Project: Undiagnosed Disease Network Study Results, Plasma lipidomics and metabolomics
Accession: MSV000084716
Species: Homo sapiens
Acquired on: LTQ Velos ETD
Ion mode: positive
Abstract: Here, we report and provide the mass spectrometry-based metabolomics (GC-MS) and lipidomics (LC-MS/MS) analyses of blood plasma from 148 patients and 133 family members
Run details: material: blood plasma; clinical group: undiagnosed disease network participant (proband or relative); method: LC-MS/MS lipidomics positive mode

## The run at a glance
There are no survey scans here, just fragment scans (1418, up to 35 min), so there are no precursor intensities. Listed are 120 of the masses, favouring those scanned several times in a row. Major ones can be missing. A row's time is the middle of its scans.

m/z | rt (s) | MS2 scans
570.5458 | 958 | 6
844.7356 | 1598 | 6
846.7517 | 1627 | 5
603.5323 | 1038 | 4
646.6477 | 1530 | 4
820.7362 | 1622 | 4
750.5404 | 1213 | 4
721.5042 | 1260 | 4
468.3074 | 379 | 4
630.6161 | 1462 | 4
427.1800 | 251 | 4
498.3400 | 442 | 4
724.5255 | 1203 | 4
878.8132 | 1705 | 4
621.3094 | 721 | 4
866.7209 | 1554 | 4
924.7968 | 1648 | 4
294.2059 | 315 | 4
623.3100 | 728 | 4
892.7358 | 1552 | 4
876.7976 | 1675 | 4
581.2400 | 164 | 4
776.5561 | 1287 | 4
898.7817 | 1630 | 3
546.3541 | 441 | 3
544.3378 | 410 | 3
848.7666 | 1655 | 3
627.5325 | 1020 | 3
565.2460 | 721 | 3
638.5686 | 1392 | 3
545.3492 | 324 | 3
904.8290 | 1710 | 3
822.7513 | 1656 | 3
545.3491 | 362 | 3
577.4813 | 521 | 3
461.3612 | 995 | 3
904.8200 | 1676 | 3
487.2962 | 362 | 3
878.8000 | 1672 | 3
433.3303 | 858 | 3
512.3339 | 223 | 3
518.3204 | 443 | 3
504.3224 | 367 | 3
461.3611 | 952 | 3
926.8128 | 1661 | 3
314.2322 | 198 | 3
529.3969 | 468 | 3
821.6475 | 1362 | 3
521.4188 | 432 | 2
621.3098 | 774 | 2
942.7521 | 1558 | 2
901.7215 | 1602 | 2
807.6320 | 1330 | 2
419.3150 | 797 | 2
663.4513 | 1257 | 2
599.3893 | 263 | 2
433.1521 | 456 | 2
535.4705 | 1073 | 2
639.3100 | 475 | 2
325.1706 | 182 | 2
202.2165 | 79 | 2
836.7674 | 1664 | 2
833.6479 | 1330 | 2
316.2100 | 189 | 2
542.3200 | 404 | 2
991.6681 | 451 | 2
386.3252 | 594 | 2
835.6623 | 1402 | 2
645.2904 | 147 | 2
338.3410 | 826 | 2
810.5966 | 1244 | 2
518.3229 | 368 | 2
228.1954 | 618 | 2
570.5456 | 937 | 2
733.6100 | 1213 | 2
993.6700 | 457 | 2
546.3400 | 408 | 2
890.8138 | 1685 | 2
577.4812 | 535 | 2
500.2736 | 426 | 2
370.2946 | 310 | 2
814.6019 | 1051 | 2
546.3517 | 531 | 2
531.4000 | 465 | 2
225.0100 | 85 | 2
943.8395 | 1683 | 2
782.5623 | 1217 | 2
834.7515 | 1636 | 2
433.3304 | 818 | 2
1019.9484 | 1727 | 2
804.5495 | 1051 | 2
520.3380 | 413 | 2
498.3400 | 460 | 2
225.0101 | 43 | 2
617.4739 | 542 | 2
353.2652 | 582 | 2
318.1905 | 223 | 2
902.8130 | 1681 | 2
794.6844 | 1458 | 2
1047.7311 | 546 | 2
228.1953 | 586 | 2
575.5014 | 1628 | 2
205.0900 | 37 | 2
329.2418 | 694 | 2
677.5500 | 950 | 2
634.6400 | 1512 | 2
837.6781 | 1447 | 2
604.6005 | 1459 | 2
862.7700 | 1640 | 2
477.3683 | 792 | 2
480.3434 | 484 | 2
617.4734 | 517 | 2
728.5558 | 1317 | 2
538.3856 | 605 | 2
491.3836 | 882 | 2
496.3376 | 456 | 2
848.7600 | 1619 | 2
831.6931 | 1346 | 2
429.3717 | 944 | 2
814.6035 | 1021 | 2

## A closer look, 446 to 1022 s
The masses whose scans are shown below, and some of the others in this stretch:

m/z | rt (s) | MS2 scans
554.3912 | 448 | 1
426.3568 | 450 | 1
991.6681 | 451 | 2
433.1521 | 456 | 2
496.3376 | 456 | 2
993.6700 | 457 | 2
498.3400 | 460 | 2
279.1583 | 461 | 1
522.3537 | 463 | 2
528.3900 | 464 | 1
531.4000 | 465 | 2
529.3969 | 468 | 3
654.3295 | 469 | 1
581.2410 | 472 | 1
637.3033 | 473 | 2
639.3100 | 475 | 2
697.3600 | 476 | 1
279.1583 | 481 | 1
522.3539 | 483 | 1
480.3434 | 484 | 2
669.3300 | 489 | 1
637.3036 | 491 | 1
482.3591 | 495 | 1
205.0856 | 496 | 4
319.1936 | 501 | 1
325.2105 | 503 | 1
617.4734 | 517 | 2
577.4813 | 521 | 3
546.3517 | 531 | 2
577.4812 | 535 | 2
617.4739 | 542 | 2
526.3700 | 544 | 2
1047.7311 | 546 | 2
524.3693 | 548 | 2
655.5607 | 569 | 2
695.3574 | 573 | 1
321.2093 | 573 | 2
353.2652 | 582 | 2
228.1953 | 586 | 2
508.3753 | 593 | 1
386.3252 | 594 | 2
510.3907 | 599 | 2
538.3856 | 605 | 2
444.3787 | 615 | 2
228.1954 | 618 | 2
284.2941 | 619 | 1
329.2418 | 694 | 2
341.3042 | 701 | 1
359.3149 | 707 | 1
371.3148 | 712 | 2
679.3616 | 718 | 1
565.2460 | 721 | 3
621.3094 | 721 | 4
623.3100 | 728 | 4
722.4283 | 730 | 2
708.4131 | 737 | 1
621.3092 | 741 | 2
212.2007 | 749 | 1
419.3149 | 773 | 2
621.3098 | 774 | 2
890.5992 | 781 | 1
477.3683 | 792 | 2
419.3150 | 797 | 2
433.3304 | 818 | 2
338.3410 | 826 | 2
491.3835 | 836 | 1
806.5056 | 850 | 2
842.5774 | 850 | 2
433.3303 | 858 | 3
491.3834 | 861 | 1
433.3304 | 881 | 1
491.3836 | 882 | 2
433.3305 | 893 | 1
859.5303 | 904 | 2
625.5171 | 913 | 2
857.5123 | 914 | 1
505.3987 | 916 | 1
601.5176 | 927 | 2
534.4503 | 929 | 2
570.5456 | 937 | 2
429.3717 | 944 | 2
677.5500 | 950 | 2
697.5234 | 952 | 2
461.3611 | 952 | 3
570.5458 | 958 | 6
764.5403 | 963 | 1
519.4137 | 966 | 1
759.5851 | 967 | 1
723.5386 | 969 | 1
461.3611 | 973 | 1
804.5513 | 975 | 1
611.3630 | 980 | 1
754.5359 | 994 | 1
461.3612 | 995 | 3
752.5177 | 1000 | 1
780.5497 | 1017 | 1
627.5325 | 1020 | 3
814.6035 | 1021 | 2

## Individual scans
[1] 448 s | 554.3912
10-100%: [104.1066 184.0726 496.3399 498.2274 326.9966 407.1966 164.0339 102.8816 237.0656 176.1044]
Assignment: Ion formula probably C26H57N3O7P+. A better scan would help confirm this. Confidence 0.71.
Peaks: 104.1066 C5H14NO+ | 164.0339 C8H6NO3+ | 496.3399 C24H51NO7P+

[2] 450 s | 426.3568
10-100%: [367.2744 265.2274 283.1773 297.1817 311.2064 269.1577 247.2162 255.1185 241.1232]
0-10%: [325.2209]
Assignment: Ion formula probably C25H48NO4+. A better scan would help confirm this.

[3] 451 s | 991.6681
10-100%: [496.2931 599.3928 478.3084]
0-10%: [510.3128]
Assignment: Ion formula C48H101N2O14P2+; adduct and structure open. A better scan would help confirm this. Confidence 0.96.

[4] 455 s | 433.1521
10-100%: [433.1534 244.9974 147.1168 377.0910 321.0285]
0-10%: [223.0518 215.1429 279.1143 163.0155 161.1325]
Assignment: Neutral losses: C4H8 to 377.0910. Fragments with one fitting formula: 161.1325 C12H17+, 147.1168 C11H15+. Tentative formulas, best first: C19H31O7P2+ 0.26. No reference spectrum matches.

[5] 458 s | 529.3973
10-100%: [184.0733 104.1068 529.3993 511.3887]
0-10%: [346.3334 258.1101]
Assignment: Neutral losses: H2O to 511.3887. Fragments with one fitting formula: 104.1068 C5H14NO+. Often a marker: 104.1068 (choline); isomers are possible. Tentative formulas, best first: C25H58N2O7P+ 0.28. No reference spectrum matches.

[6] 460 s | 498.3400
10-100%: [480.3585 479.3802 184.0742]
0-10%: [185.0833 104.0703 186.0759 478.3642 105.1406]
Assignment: Ion formula probably C27H48NO7+. A better scan would help confirm this. Some main peaks are unassigned, so the spectrum may be mixed.

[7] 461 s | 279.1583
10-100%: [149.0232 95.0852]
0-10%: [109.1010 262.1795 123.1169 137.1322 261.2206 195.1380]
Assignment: C16H23O4+; most likely C16H22O4 as [M+H]+. No structure assigned. Confidence 0.96.
Peaks: 95.0852 C7H11+ | 109.1010 C8H13+ | 123.1169 C9H15+ | 137.1322 C10H17+ | 149.0232 C8H5O3+

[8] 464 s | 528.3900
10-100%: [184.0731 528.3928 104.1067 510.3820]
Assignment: Neutral losses: H2O to 510.3820. Fragments with one fitting formula: 104.1067 C5H14NO+. Often a marker: 104.1067 (choline); isomers are possible. No formula scored well. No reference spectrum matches.

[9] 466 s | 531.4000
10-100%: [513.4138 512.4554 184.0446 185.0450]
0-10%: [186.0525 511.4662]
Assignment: Ion formula probably C33H55O5+. A better scan would help confirm this. Some main peaks are unassigned, so the spectrum may be mixed.

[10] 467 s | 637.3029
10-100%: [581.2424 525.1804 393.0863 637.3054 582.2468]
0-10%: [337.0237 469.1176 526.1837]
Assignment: Ion formula probably C33H51O8P2+. Confidence 0.58.
Ranked candidates for C33H50O8P2 [M+H]+: CC(C)(C)c1ccc(OP2(=O)OCC3(CO2)COP(=O)(Oc2ccc(C(C)(C)C)cc2C(C)(C)C)OC3)c(C(C)(C)C)c1: 0.47 | other: 0.53
Peaks: 337.0237 C11H15O8P2+ | 393.0863 C15H23O8P2+ | 469.1176 C21H27O8P2+ | 525.1804 C25H35O8P2+ | 581.2424 C29H43O8P2+ | 637.3054 precursor

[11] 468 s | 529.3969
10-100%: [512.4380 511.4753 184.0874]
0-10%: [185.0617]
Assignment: Ion formula probably C32H53N2O4+. A better scan would help confirm this. Some main peaks are unassigned, so the spectrum may be mixed.

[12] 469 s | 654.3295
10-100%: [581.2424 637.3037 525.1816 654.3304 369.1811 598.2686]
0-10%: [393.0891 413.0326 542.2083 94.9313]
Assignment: Ion formula probably C33H54NO8P2+. Confidence 0.58.
Ranked candidates for C33H50O8P2 [M+NH4]+: CC(C)(C)c1ccc(OP2(=O)OCC3(CO2)COP(=O)(Oc2ccc(C(C)(C)C)cc2C(C)(C)C)OC3)c(C(C)(C)C)c1: 0.33 | other: 0.67
Peaks: 369.1811 C19H30O5P+ | 525.1816 C25H35O8P2+ | 542.2083 C25H38NO8P2+ | 581.2424 C29H43O8P2+ | 598.2686 C29H46NO8P2+ | 637.3037 C33H51O8P2+ | 654.3304 precursor

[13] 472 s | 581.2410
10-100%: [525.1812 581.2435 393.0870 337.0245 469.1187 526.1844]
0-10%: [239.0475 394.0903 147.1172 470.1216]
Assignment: Neutral losses: C4H8 to 525.1812. Fragments with one fitting formula: 147.1172 C11H15+. No formula scored well. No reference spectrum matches.

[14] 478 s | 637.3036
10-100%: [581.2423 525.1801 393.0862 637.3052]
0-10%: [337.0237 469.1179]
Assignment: Ion formula probably C33H51O8P2+. Another ion of the same compound would help confirm this. Confidence 0.69.
Peaks: 337.0237 C11H15O8P2+ | 393.0862 C15H23O8P2+ | 469.1179 C21H27O8P2+ | 525.1801 C25H35O8P2+ | 581.2423 C29H43O8P2+ | 637.3052 precursor

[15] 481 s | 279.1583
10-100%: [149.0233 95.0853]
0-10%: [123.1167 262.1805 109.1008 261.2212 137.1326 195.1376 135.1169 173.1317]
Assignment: C16H23O4+; most likely C16H22O4 as [M+H]+. No structure assigned. Confidence 0.94.
Peaks: 95.0853 C7H11+ | 109.1008 C8H13+ | 123.1167 C9H15+ | 137.1326 C10H17+ | 149.0233 C8H5O3+

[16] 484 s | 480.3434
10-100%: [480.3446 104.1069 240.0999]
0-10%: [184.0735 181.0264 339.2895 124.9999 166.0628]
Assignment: C24H51NO6P+; most likely C24H50NO6P as [M+H]+. No structure assigned. Confidence 0.96.
Peaks: 104.1069 C5H14NO+ | 124.9999 C2H6O4P+ | 181.0264 C5H10O5P+ | 184.0735 C5H15NO4P+ | 240.0999 C8H19NO5P+ | 339.2895 C21H39O3+ | 480.3446 precursor

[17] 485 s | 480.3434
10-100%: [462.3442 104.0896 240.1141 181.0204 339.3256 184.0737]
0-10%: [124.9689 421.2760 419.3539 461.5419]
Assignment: Ion formula probably C24H51NO6P+. A better scan would help confirm this.

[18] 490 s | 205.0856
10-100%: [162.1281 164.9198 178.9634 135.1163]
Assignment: Reads as inorganic or metal-containing ion. A better scan would help confirm this. Confidence 0.78.

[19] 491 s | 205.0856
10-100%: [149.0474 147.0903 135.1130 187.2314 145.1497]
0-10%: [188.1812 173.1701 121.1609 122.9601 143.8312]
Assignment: Ion formula probably C12H13O3+. A better scan would help confirm this. Some main peaks are unassigned, so the spectrum may be mixed.

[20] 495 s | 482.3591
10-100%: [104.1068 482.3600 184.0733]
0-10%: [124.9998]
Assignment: Probably LPC O-16:0, C24H52NO6P, as [M+H]+. Confidence 0.84.
Peaks: 104.1068 C5H14NO+ | 124.9998 C2H6O4P+ | 184.0733 C5H15NO4P+ | 482.3600 precursor

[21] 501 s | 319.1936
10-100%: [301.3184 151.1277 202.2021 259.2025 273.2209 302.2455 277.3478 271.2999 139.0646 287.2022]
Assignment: Ion formula probably C15H28NO6+. What was isolated is the M+1 isotope of that ion.

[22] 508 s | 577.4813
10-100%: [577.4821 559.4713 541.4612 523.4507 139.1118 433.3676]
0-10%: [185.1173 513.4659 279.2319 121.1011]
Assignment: Ion formula C36H65O5+; adduct and structure open. Confidence 0.99.
Peaks: 121.1011 C9H13+ | 139.1118 C9H15O+ | 185.1173 C10H17O3+ | 279.2319 C18H31O2+ | 433.3676 C28H49O3+ | 513.4659 C35H61O2+ | 523.4507 C36H59O2+ | 541.4612 C36H61O3+ | 559.4713 C36H63O4+ | 577.4821 precursor

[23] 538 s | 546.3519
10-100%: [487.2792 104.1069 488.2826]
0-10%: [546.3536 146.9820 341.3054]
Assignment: [M+Na]+ of LPC 18:0, C26H54NO7P; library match, given at the level the spectrum supports. The spectrum gives chain length, not branching or attachment site.
Peaks: 104.1069 C5H14NO+ | 146.9820 C2H5NaO4P+ | 341.3054 C21H41O3+ | 487.2792 C23H45NaO7P+ | 546.3536 precursor

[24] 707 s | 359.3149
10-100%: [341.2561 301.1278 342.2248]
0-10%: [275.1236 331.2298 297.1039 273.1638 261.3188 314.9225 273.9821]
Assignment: Ion formula probably C21H43O4+. A better scan would help confirm this. Some main peaks are unassigned, so the spectrum may be mixed.

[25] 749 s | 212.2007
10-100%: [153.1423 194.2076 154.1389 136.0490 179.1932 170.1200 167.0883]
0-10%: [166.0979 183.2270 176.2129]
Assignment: Ion formula probably C13H26NO+. A better scan would help confirm this. Some main peaks are unassigned, so the spectrum may be mixed.

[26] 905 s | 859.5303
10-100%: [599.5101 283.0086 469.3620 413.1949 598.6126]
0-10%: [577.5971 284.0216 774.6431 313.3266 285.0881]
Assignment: Ion formula probably C45H80O13P+.

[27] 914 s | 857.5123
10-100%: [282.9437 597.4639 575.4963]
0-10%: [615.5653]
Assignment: Ion formula probably C43H79NaO13P+. A better scan would help confirm this. Confidence 0.79.

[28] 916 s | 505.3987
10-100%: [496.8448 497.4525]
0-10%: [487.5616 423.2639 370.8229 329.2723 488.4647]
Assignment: Ion formula probably C30H53N2O4+. A better scan would help confirm this. Some main peaks are unassigned, so the spectrum may be mixed.

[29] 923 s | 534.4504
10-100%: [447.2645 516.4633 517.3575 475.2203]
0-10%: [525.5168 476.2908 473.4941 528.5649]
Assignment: Ion formula probably C33H60NO4+. A better scan would help confirm this. Some main peaks are unassigned, so the spectrum may be mixed.

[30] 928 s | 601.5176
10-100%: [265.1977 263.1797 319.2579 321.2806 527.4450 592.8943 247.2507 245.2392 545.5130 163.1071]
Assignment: Ion formula probably C39H69O4+. A better scan would help confirm this.

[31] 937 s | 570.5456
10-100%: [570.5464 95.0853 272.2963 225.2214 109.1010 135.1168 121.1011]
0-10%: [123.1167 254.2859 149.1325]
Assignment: Fragments with one fitting formula: 149.1325 C11H17+, 135.1168 C10H15+, 123.1167 C9H15+, 121.1011 C9H13+, 109.1010 C8H13+, 95.0853 C7H11+. No formula scored well. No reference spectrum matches.

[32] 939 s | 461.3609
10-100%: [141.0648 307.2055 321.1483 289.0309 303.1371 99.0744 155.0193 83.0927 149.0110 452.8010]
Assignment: Ion formula C29H49O4+; adduct and structure open. A better scan would help confirm this. Some main peaks are unassigned, so the spectrum may be mixed.

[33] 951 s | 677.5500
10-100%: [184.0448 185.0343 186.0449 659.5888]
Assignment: Reads as inorganic or metal-containing ion. A better scan would help confirm this. Confidence 0.78.

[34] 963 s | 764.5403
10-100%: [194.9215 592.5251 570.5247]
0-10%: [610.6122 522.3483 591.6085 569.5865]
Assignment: Ion formula probably C40H79NO10P+.

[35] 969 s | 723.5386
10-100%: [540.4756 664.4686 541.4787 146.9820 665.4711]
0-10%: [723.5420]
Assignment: [M+Na]+ of SM 34:2;O2, C39H77N2O6P. Confidence 0.95.
Peaks: 146.9820 C2H5NaO4P+ | 664.4686 C36H68NNaO6P+ | 723.5420 precursor

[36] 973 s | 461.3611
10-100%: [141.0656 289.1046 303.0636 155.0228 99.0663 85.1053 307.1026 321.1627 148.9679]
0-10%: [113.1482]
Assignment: Ion formula probably C29H49O4+. A better scan would help confirm this. Some main peaks are unassigned, so the spectrum may be mixed.

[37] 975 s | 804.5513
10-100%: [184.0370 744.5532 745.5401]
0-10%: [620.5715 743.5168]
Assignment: Probably PC 38:7, C46H78NO8P, as [M+H]+. A better scan would help confirm this. Confidence 0.85.
Peaks: 184.0370 C4H11NO5P+ | 745.5401 C44H76NO6P+•

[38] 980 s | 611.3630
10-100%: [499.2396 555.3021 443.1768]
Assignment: Ion formula probably C40H52O3P+. Confidence 0.66. Class: Benzene and substituted derivatives.
Ranked candidates for C40H51O3P [M+H]+: CC(C)(C)c1ccc(OP(Oc2ccc(-c3ccccc3)cc2)Oc2ccc(C(C)(C)C)cc2C(C)(C)C)c(C(C)(C)C)c1 (in silico): 0.10 | other: 0.90
Peaks: 443.1768 C28H28O3P+ | 499.2396 C32H36O3P+ | 555.3021 C36H44O3P+

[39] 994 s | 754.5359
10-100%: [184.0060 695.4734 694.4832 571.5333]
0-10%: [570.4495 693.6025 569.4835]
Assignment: Ion formula probably C42H77NO8P+. Another ion of the same compound would help confirm this.

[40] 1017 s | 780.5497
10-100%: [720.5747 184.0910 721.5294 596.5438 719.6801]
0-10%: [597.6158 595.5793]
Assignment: Ion formula probably C44H79NO8P+.

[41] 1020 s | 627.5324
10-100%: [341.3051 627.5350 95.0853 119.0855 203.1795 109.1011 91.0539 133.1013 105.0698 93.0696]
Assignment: Ion formula probably C41H71O4+.
Peaks: 91.0539 C7H7+ | 93.0696 C7H9+ | 95.0853 C7H11+ | 105.0698 C8H9+ | 109.1011 C8H13+ | 119.0855 C9H11+ | 133.1013 C10H13+ | 203.1795 C15H23+ | 341.3051 C21H41O3+ | 627.5350 precursor

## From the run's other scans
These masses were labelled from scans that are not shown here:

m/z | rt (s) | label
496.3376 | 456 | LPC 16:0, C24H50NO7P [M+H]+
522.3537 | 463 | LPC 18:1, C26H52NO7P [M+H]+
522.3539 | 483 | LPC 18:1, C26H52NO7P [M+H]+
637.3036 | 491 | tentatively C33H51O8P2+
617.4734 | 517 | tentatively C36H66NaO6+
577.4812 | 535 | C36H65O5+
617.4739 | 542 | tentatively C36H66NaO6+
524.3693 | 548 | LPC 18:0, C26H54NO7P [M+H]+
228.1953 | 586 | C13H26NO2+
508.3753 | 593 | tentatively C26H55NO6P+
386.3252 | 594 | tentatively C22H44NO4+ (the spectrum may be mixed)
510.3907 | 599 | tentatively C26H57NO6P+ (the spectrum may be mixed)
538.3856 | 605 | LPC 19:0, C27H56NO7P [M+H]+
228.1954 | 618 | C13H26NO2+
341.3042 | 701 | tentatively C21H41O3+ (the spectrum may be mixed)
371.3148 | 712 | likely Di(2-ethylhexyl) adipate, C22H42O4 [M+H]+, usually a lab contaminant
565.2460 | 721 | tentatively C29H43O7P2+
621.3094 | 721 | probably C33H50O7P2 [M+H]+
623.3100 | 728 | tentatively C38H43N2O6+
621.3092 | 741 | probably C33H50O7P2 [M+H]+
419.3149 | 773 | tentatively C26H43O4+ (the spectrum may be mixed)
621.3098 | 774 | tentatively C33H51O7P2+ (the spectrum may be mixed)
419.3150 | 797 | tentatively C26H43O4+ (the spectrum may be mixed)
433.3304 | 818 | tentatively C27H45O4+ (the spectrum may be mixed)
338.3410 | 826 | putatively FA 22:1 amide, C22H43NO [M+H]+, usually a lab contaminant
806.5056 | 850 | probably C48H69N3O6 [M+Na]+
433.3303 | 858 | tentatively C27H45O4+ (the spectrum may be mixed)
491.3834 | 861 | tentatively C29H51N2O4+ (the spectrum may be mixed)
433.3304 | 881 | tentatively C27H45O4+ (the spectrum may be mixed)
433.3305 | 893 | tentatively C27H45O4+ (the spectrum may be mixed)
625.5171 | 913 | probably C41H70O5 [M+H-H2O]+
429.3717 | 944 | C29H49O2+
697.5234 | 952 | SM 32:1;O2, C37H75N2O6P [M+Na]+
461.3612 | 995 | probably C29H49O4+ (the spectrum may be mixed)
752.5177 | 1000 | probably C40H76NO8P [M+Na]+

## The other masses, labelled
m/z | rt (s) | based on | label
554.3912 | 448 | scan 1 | tentatively C26H57N3O7P+
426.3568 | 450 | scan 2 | tentatively C25H48NO4+
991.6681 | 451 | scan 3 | probably C48H101N2O14P2+
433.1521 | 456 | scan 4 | unassigned
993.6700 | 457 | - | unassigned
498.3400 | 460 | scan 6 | tentatively C27H48NO7+ (the spectrum may be mixed)
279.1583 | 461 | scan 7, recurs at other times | probably C16H22O4 [M+H]+ (perhaps background, or a peak's tail)
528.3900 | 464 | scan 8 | unassigned
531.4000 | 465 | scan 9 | tentatively C33H55O5+ (the spectrum may be mixed)
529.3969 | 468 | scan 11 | tentatively C32H53N2O4+ (the spectrum may be mixed)
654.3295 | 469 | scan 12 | tentatively C33H54NO8P2+
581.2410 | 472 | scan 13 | unassigned
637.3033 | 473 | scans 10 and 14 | tentatively C33H51O8P2+
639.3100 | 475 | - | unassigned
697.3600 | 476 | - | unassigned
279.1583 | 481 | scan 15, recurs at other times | probably C16H22O4 [M+H]+ (perhaps background, or a peak's tail)
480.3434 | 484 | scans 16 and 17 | probably C24H50NO6P [M+H]+
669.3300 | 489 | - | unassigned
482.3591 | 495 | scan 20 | likely LPC O-16:0, C24H52NO6P [M+H]+
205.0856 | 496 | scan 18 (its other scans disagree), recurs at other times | probably an inorganic or metal-containing ion (perhaps background, or a peak's tail)
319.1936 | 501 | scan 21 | perhaps an isotope peak of C15H28NO6+
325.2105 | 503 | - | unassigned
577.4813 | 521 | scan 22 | C36H65O5+
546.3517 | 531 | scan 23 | putatively LPC 18:0, C26H54NO7P [M+Na]+
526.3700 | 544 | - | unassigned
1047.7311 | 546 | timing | probably [2M+H]+ of the molecule that gives 524.3693 (LPC 18:0)
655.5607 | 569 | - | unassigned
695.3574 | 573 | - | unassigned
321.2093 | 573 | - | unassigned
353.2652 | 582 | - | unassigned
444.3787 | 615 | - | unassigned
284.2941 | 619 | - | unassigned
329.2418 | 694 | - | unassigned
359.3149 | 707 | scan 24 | tentatively C21H43O4+ (the spectrum may be mixed)
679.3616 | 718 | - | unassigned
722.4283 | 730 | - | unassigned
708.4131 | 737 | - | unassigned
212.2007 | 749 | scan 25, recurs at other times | tentatively C13H26NO+ (the spectrum may be mixed) (perhaps background, or a peak's tail)
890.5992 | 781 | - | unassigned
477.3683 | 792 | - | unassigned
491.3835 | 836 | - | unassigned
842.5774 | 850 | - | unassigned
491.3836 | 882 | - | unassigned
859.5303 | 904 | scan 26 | tentatively C45H80O13P+
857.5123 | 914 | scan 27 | tentatively C43H79NaO13P+
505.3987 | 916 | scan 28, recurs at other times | tentatively C30H53N2O4+ (the spectrum may be mixed) (perhaps background, or a peak's tail)
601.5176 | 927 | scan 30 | tentatively C39H69O4+
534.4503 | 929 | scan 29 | tentatively C33H60NO4+ (the spectrum may be mixed)
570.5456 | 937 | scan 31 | unassigned
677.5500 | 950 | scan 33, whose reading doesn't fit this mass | unassigned
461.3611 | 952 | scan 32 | probably C29H49O4+ (the spectrum may be mixed)
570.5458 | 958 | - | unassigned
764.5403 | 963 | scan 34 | tentatively C40H79NO10P+
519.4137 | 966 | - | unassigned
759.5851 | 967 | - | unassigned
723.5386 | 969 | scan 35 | SM 34:2;O2, C39H77N2O6P [M+Na]+
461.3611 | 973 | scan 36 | tentatively C29H49O4+ (the spectrum may be mixed)
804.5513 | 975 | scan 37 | likely PC 38:7, C46H78NO8P [M+H]+
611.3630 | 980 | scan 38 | tentatively C40H52O3P+
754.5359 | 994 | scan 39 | tentatively C42H77NO8P+
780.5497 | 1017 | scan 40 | tentatively C44H79NO8P+
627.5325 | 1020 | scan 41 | tentatively C41H71O4+
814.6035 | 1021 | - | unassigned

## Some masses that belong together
- At 548 s, 2 masses probably come from one molecule, LPC 18:0 (C26H54NO7P): 524.3693 [M+H]+ and 1047.7311 [2M+H]+.